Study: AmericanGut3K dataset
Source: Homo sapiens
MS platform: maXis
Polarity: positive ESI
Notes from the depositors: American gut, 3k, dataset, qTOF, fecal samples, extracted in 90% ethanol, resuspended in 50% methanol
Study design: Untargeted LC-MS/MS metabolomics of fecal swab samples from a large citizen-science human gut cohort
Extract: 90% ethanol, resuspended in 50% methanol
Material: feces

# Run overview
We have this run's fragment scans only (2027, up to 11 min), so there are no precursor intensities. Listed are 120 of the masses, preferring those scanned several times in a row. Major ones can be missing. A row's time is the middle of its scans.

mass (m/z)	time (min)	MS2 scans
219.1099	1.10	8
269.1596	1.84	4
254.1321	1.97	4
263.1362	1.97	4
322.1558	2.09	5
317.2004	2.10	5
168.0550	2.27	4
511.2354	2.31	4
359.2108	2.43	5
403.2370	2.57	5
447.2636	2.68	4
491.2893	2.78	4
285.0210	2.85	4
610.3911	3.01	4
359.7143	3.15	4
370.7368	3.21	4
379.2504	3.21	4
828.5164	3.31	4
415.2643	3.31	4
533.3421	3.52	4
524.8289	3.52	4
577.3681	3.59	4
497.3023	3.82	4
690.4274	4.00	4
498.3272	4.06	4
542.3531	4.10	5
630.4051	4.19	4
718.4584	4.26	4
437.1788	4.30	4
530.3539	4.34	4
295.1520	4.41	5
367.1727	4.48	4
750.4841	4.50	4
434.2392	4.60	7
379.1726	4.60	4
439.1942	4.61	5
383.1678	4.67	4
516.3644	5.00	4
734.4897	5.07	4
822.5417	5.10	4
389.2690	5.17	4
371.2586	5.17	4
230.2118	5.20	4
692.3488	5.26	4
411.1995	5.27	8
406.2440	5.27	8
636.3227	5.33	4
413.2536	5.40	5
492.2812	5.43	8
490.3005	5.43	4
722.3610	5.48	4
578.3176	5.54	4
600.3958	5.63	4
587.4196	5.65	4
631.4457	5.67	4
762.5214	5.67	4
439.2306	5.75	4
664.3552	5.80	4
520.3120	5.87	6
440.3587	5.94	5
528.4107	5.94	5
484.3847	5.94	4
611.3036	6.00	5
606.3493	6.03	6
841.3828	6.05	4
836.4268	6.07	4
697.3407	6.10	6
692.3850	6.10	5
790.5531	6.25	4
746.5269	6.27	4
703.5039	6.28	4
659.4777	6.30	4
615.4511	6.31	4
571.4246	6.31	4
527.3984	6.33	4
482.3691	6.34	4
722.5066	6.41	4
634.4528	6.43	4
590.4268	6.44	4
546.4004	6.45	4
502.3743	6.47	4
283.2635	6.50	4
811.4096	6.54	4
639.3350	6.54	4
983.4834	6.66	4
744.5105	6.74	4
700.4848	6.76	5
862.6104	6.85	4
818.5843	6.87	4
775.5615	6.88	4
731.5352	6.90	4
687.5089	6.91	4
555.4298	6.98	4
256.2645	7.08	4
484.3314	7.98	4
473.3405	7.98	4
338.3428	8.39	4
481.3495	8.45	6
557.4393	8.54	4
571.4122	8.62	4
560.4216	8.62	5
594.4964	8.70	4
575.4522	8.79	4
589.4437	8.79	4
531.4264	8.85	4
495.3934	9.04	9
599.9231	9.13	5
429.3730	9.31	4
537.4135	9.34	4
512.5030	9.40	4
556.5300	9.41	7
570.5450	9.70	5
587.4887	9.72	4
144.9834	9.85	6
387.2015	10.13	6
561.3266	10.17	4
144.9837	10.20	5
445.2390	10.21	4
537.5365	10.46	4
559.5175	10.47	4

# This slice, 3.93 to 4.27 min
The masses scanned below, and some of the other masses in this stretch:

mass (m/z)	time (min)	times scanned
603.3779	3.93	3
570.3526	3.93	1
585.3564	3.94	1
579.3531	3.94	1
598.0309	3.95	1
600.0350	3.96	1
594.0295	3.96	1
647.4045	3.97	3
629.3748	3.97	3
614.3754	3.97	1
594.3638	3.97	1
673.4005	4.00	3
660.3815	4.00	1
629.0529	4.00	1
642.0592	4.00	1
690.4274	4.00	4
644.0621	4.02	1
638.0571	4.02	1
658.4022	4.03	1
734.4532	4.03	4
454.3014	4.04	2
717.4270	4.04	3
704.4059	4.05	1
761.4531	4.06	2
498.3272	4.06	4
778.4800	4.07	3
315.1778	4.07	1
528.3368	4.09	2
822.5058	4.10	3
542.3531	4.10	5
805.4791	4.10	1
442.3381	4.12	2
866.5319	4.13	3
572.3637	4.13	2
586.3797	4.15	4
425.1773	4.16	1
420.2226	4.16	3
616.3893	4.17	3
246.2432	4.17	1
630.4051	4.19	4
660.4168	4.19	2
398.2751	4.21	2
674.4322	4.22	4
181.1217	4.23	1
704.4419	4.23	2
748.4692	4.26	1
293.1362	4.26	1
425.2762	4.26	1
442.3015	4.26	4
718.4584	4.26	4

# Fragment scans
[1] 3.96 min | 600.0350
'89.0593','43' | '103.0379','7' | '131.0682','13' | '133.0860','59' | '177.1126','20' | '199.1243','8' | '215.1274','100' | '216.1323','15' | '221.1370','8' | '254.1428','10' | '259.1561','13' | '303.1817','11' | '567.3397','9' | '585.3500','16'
By mass alone: 103.0379 C4H7O3+, 89.0593 C4H9O2+. Possible markers: 89.0593 (polyethylene glycol unit).

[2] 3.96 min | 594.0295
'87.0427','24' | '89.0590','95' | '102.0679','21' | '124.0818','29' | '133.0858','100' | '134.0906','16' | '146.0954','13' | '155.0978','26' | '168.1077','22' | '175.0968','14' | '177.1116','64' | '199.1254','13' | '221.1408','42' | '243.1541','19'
By mass alone: 146.0954 C10H12N+, 89.0590 C4H9O2+. Possible markers: 89.0590 (polyethylene glycol unit).

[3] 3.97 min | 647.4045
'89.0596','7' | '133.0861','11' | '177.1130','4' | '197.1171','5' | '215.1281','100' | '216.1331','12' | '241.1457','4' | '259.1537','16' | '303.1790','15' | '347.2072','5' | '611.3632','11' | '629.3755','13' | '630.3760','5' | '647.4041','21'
By mass alone: 89.0596 C4H9O2+.

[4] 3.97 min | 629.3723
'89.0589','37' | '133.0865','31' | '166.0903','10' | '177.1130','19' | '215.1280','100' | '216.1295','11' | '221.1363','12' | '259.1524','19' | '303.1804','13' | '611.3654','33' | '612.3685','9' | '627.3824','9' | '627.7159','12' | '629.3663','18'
C29H57O14+; most likely C29H56O14 as [M+H]+. No structure assigned. Confidence 0.75.
Peak formulas, by exact mass: 629.3663 C29H57O14+ (precursor); 611.3654 C29H55O13+ loss of H2O; 303.1804 C15H27O6+; 259.1524 C13H23O5+; 215.1280 C11H19O4+; 89.0589 C4H9O2+
Ranked candidates for C29H56O14 [M+H]+: O=C(O)CCCCCCCC(=O)OCCOCCOCCOCCOCCOCCOCCOCCOCCOCCO (in silico) 9%; C#CCOCCOCCOCCOCCOCCOCCOCCOCCOCCOCCOCCOCCOCCO 4%; other 87%

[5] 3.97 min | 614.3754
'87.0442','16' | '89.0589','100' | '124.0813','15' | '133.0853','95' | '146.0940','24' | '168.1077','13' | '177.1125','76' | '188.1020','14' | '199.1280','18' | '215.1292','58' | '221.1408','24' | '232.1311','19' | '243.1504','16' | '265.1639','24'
Tentative composition C28H56NO13+. A better scan would help confirm this. Confidence 0.79.
Peak formulas, by exact mass: 265.1639 C12H25O6+; 221.1408 C13H19NO2+•; 215.1292 C14H17NO+•; 89.0589 C4H9O2+; 87.0442 C4H7O2+

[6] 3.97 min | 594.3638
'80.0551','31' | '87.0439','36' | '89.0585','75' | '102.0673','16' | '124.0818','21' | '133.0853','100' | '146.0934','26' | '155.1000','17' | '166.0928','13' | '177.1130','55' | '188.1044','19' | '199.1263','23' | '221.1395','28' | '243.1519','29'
By mass alone: 89.0585 C4H9O2+, 87.0439 C4H7O2+. Possible markers: 89.0585 (polyethylene glycol unit).

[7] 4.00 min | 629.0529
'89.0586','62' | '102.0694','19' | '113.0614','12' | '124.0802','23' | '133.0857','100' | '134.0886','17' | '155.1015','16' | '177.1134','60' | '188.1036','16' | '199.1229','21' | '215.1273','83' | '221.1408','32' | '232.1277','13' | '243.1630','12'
By mass alone: 89.0586 C4H9O2+. Possible markers: 89.0586 (polyethylene glycol unit).

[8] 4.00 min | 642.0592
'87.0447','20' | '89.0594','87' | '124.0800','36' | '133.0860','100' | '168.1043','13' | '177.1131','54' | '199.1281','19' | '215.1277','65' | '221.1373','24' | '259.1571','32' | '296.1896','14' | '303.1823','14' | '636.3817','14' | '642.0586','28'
By mass alone: 89.0594 C4H9O2+, 87.0447 C4H7O2+. Possible markers: 89.0594 (polyethylene glycol unit).

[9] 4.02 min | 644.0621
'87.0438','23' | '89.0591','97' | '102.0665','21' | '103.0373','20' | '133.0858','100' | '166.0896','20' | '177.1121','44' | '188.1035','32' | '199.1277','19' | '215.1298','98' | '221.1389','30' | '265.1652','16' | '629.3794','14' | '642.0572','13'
By mass alone: 89.0591 C4H9O2+, 87.0438 C4H7O2+. Possible markers: 89.0591 (polyethylene glycol unit).

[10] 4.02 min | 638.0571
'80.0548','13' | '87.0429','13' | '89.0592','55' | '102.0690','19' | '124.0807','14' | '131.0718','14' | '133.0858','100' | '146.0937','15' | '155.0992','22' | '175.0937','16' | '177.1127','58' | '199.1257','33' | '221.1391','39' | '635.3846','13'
By mass alone: 89.0592 C4H9O2+, 87.0429 C4H7O2+. Possible markers: 89.0592 (polyethylene glycol unit).

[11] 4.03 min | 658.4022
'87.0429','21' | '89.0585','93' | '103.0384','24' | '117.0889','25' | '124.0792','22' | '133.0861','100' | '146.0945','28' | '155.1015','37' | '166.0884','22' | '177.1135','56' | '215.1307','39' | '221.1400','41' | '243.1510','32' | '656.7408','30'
Tentative composition C30H60NO14+.

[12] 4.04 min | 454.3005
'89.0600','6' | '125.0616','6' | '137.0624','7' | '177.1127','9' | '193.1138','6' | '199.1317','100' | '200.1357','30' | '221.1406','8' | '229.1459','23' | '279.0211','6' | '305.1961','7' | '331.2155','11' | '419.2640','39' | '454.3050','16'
Precursor loses H2O + NH3 to 419.2640. By mass alone: 89.0600 C4H9O2+.

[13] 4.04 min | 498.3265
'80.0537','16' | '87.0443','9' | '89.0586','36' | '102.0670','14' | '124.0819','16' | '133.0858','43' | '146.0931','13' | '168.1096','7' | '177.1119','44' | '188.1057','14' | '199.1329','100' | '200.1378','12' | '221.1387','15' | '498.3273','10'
Tentative composition C23H48NO10+. A better scan would help confirm this. Confidence 0.77.
Peak formulas, by exact mass: 498.3273 C23H48NO10+ (precursor); 221.1387 C10H21O5+; 199.1329 C11H19O3+; 188.1057 C12H14NO+; 89.0586 C4H9O2+; 87.0443 C4H7O2+

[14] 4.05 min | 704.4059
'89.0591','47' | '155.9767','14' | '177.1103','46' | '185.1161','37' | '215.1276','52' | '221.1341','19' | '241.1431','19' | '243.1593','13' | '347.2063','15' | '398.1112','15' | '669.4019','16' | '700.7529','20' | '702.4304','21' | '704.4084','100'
By mass alone: 89.0591 C4H9O2+. Possible markers: 89.0591 (polyethylene glycol unit).

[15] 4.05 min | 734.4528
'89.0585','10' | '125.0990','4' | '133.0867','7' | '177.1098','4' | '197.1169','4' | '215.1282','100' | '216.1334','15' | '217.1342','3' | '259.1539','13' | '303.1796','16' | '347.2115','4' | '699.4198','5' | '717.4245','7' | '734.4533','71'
C33H68NO16+; most likely C33H64O16 as [M+NH4]+. No structure assigned. Confidence 0.83.
Peak formulas, by exact mass: 734.4533 C33H68NO16+ (precursor); 717.4245 C33H65O16+ loss of NH3; 303.1796 C15H27O6+; 259.1539 C13H23O5+; 215.1282 C11H19O4+; 197.1169 C11H17O3+; 89.0585 C4H9O2+

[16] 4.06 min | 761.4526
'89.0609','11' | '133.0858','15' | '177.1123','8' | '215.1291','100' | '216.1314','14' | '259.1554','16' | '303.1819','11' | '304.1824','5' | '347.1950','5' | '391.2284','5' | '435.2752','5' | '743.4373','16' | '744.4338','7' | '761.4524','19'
Ion formula C35H69O17+; adduct and structure open. A better scan would help confirm this.

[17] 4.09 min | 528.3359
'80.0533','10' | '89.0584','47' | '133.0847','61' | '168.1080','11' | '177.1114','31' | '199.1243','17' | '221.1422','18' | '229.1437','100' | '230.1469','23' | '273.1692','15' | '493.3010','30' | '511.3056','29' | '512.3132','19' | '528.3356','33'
Tentative composition C24H50NO11+. A better scan would help confirm this. Confidence 0.71.
Peak formulas, by exact mass: 528.3356 C24H50NO11+ (precursor); 493.3010 C24H45O10+ loss of H2O + NH3; 273.1692 C14H25O5+; 229.1437 C12H21O4+

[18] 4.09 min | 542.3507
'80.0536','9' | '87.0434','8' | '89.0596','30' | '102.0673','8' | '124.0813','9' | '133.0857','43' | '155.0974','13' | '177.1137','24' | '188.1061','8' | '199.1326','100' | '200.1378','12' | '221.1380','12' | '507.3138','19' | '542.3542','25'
Tentative composition C25H52NO11+. Confidence 0.70.
Peak formulas, by exact mass: 542.3542 C25H52NO11+ (precursor); 507.3138 C25H47O10+ loss of H2O + NH3; 221.1380 C10H21O5+; 199.1326 C11H19O3+; 188.1061 C12H14NO+; 89.0596 C4H9O2+; 87.0434 C4H7O2+

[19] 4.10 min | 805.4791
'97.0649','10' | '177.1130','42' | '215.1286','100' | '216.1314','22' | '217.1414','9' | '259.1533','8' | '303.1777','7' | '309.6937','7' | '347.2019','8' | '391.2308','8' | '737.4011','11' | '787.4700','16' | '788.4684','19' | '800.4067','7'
Tentative composition C37H73O18+. This ion alone may not settle the call. Confidence 0.86.
Peak formulas, by exact mass: 787.4700 C37H71O17+ loss of H2O; 391.2308 C19H35O8+; 347.2019 C24H27O2+; 303.1777 C15H27O6+; 259.1533 C13H23O5+; 215.1286 C11H19O4+; 97.0649 C6H9O+

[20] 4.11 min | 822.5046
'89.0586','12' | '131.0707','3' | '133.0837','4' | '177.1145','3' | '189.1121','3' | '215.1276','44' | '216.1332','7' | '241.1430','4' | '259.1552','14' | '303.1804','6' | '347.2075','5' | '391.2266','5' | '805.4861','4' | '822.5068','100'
C37H76NO18+; most likely C37H72O18 as [M+NH4]+. No structure assigned. Confidence 0.88.
Peak formulas, by exact mass: 822.5068 C37H76NO18+ (precursor); 391.2266 C26H31O3+; 347.2075 C17H31O7+; 303.1804 C15H27O6+; 259.1552 C13H23O5+; 241.1430 C13H21O4+; 215.1276 C11H19O4+; 189.1121 C9H17O4+; 131.0707 C6H11O3+; 89.0586 C4H9O2+
Ranked candidates for C37H72O18 [M+NH4]+: O=C(O)CCCCCCCC(=O)OCCOCCOCCOCCOCCOCCOCCOCCOCCOCCOCCOCCOCCOCCO (in silico) 19%; other 81%

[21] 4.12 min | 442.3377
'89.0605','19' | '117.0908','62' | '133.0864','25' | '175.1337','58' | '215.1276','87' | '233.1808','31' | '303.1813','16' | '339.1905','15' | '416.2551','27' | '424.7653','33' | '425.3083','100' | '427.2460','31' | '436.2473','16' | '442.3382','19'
[M+NH4]+ of C21H44O8; a weak lead is PPG (7), CC(O)COC(C)COC(C)COC(C)COC(C)COC(C)COC(C)CO or something close to it. A better scan would help confirm this. Confidence 0.69.
Peak formulas, by exact mass: 442.3382 C21H48NO8+ (precursor); 425.3083 C21H45O8+ loss of NH3; 215.1276 C11H19O4+; 117.0908 C6H13O2+; 89.0605 C4H9O2+
Ranked candidates for C21H44O8 [M+NH4]+: PPG (7), CC(O)COC(C)COC(C)COC(C)COC(C)COC(C)COC(C)CO 32%; other 68%

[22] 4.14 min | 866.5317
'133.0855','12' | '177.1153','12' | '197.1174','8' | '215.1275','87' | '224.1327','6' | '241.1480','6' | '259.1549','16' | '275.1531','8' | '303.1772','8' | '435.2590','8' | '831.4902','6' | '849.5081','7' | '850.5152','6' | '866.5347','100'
C39H80NO19+; most likely C39H76O19 as [M+NH4]+. No structure assigned. A better scan would help confirm this. Confidence 0.89.
Peak formulas, by exact mass: 866.5347 C39H80NO19+ (precursor); 849.5081 C39H77O19+ loss of NH3; 831.4902 C39H75O18+ loss of H2O + NH3; 435.2590 C21H39O9+; 259.1549 C13H23O5+; 215.1275 C11H19O4+; 197.1174 C11H17O3+
Ranked candidates for C39H76O19 [M+NH4]+: O=C(O)CCCCCCCC(=O)OCCOCCOCCOCCOCCOCCOCCOCCOCCOCCOCCOCCOCCOCCOCCO (in silico) 17%; other 83%

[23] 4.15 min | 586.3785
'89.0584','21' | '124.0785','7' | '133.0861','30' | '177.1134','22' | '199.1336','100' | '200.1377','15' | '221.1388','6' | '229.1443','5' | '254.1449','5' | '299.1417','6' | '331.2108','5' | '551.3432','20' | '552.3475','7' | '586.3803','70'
Tentative composition C27H56NO12+. A better scan would help confirm this. Confidence 0.80.
Peak formulas, by exact mass: 586.3803 C27H56NO12+ (precursor); 551.3432 C27H51O11+ loss of H2O + NH3; 299.1417 C22H19O+; 229.1443 C12H21O4+; 221.1388 C10H21O5+; 199.1336 C11H19O3+

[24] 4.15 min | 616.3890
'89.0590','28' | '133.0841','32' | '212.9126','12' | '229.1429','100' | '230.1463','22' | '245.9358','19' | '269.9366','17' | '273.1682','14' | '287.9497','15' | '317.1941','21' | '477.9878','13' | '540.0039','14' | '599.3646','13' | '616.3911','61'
C28H58NO13+; most likely C28H54O13 as [M+NH4]+. No structure assigned. A better scan would help confirm this. Confidence 0.75.
Peak formulas, by exact mass: 616.3911 C28H58NO13+ (precursor); 599.3646 C28H55O13+ loss of NH3; 317.1941 C16H29O6+; 273.1682 C14H25O5+; 229.1429 C12H21O4+; 89.0590 C4H9O2+

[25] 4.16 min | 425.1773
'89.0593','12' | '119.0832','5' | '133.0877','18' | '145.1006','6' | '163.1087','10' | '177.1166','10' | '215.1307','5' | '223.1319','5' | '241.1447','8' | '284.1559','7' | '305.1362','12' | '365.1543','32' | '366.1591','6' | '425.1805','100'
Tentative composition C19H30NaO9+. This ion alone may not settle the call.

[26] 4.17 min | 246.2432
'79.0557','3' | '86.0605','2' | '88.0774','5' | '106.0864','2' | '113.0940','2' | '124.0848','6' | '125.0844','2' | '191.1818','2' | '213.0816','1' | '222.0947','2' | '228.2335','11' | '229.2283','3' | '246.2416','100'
Ion formula C14H32NO2+; adduct and structure open. A better scan would help confirm this.

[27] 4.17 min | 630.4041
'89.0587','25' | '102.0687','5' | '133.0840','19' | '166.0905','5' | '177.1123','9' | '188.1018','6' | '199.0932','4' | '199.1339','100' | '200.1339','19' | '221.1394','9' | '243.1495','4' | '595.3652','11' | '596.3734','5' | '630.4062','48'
Tentative composition C29H60NO13+. Confidence 0.88.
Peak formulas, by exact mass: 630.4062 C29H60NO13+ (precursor); 595.3652 C29H55O12+ loss of H2O + NH3; 199.1339 C14H17N+•; 89.0587 C4H9O2+

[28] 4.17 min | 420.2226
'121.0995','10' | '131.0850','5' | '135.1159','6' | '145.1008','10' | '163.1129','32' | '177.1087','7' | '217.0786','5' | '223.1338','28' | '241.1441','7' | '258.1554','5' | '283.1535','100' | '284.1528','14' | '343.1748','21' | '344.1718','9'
C19H34NO9+; most likely C19H30O9 as [M+NH4]+. No structure assigned. Confidence 0.77.
Peak formulas, by exact mass: 344.1718 C16H26NO7+ loss of C3H8O2; 343.1748 C17H27O7+ loss of C2H7NO2; 283.1535 C15H23O5+ loss of C4H11NO4; 241.1441 C13H21O4+ loss of C6H13NO5; 223.1338 C13H19O3+ loss of C6H15NO6; 145.1008 C11H13+; 135.1159 C10H15+; 131.0850 C10H11+
Ranked candidates for C19H30O9 [M+NH4]+: CCC(OC(C)=O)C(C)C1OC(OC(C)=O)(C(=O)OC)CC(OC(C)=O)C1C 6%; CCC(OC(C)=O)C(OC(C)=O)C1OC(C)(C(=O)OC)CC(OC(C)=O)C1C 4%; CCC(OC(C)=O)C(OC(C)=O)C1OC(OC(C)=O)(C(=O)OC)CC(C)C1C 3%; other 87%

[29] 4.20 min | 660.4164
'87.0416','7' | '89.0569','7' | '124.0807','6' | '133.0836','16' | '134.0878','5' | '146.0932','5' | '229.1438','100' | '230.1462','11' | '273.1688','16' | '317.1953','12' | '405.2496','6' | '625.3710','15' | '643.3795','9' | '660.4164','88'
Tentative composition C30H62NO14+. A better scan would help confirm this. Confidence 0.73.
Peak formulas, by exact mass: 660.4164 C30H62NO14+ (precursor); 317.1953 C16H29O6+; 273.1688 C14H25O5+; 229.1438 C12H21O4+

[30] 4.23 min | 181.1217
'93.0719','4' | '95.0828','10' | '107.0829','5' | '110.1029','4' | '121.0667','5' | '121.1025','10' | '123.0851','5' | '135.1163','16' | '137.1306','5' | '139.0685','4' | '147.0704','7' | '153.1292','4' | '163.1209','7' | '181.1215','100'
C11H17O2+; most likely C11H16O2 as [M+H]+. No structure assigned.

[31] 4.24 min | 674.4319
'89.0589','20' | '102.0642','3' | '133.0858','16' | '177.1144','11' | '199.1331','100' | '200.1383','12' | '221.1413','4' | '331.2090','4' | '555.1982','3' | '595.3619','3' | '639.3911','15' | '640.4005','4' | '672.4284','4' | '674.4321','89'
Tentative composition C31H64NO14+. Confidence 0.79.
Peak formulas, by exact mass: 639.3911 C31H59O13+ loss of H2O + NH3; 199.1331 C11H19O3+; 89.0589 C4H9O2+

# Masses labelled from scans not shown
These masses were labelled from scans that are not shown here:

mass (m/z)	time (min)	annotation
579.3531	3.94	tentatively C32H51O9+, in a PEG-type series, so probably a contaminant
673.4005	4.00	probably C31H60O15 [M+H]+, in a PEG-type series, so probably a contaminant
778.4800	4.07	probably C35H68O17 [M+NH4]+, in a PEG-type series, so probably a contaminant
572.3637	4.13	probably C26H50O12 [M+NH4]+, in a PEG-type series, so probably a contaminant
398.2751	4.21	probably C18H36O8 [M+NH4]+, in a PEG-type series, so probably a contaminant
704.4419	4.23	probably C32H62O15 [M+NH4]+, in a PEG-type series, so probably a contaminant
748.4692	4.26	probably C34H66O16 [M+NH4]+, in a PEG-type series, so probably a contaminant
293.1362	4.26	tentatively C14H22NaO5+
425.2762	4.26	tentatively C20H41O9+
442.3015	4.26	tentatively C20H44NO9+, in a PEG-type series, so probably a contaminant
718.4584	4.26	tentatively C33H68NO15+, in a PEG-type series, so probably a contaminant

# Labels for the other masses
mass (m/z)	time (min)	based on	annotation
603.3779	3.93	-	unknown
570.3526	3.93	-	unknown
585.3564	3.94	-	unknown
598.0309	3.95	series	probably a PEG-type polymer or detergent, in a series 44.026 Da apart in neutral mass
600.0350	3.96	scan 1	unknown
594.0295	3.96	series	probably a PEG-type polymer or detergent, in a series 44.026 Da apart in neutral mass
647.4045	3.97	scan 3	unknown
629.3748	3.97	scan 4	probably C29H56O14 [M+H]+, in a PEG-type series, so probably a contaminant
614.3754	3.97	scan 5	tentatively C28H56NO13+
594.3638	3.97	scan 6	unknown
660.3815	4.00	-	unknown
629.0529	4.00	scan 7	unknown
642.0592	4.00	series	probably a PEG-type polymer or detergent, in a series 44.026 Da apart in neutral mass
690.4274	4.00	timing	probably [M+NH4]+ of the molecule that gives 673.4005 (C31H60O15), in a PEG-type series, so probably a contaminant
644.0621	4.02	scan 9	unknown
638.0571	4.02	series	probably a PEG-type polymer or detergent, in a series 44.026 Da apart in neutral mass
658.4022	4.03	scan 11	tentatively C30H60NO14+
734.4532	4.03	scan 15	probably C33H64O16 [M+NH4]+, in a PEG-type series, so probably a contaminant
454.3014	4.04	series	probably a PEG-type polymer or detergent, in a series 44.026 Da apart in neutral mass
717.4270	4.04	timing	probably [M+H]+ of the molecule that gives 734.4532 (C33H64O16), in a PEG-type series, so probably a contaminant
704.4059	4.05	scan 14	unknown
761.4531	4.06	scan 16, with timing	probably [M+H]+ of the molecule that gives 778.4800 (C35H68O17), in a PEG-type series, so probably a contaminant
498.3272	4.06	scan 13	tentatively C23H48NO10+, in a PEG-type series, so probably a contaminant
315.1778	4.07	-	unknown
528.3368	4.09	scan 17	tentatively C24H50NO11+, in a PEG-type series, so probably a contaminant
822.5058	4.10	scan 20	probably C37H72O18 [M+NH4]+, in a PEG-type series, so probably a contaminant
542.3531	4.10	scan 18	tentatively C25H52NO11+, in a PEG-type series, so probably a contaminant
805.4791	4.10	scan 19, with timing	probably [M+H]+ of the molecule that gives 822.5058 (C37H72O18), in a PEG-type series, so probably a contaminant
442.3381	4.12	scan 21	tentatively PPG (7) or an isomer, C21H44O8 [M+NH4]+, usually a lab contaminant
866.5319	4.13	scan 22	probably C39H76O19 [M+NH4]+, in a PEG-type series, so probably a contaminant
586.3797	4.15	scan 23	tentatively C27H56NO12+, in a PEG-type series, so probably a contaminant
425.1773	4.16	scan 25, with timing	probably [M+Na]+ of the molecule that gives 420.2226 (C19H30O9)
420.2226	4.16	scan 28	probably C19H30O9 [M+NH4]+
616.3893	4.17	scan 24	probably C28H54O13 [M+NH4]+, in a PEG-type series, so probably a contaminant
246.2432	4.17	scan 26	probably C14H32NO2+
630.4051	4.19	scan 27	tentatively C29H60NO13+, in a PEG-type series, so probably a contaminant
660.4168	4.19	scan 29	tentatively C30H62NO14+, in a PEG-type series, so probably a contaminant
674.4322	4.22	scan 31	tentatively C31H64NO14+, in a PEG-type series, so probably a contaminant
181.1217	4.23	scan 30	probably C11H16O2 [M+H]+

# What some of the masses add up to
- At 4.00 min, 2 masses probably come from one molecule, C31H60O15, in a PEG-type series, so probably a contaminant: 673.4005 [M+H]+ and 690.4274 [M+NH4]+.
- At 4.03 min, 2 masses probably come from one molecule, C33H64O16, in a PEG-type series, so probably a contaminant: 734.4532 [M+NH4]+ and 717.4270 [M+H]+.
- At 4.07 min, 2 masses probably come from one molecule, C35H68O17, in a PEG-type series, so probably a contaminant: 778.4800 [M+NH4]+ and 761.4531 [M+H]+.
- At 4.10 min, 2 masses probably come from one molecule, C37H72O18, in a PEG-type series, so probably a contaminant: 822.5058 [M+NH4]+ and 805.4791 [M+H]+.
- At 4.16 min, 2 masses probably come from one molecule, C19H30O9: 420.2226 [M+NH4]+ and 425.1773 [M+Na]+.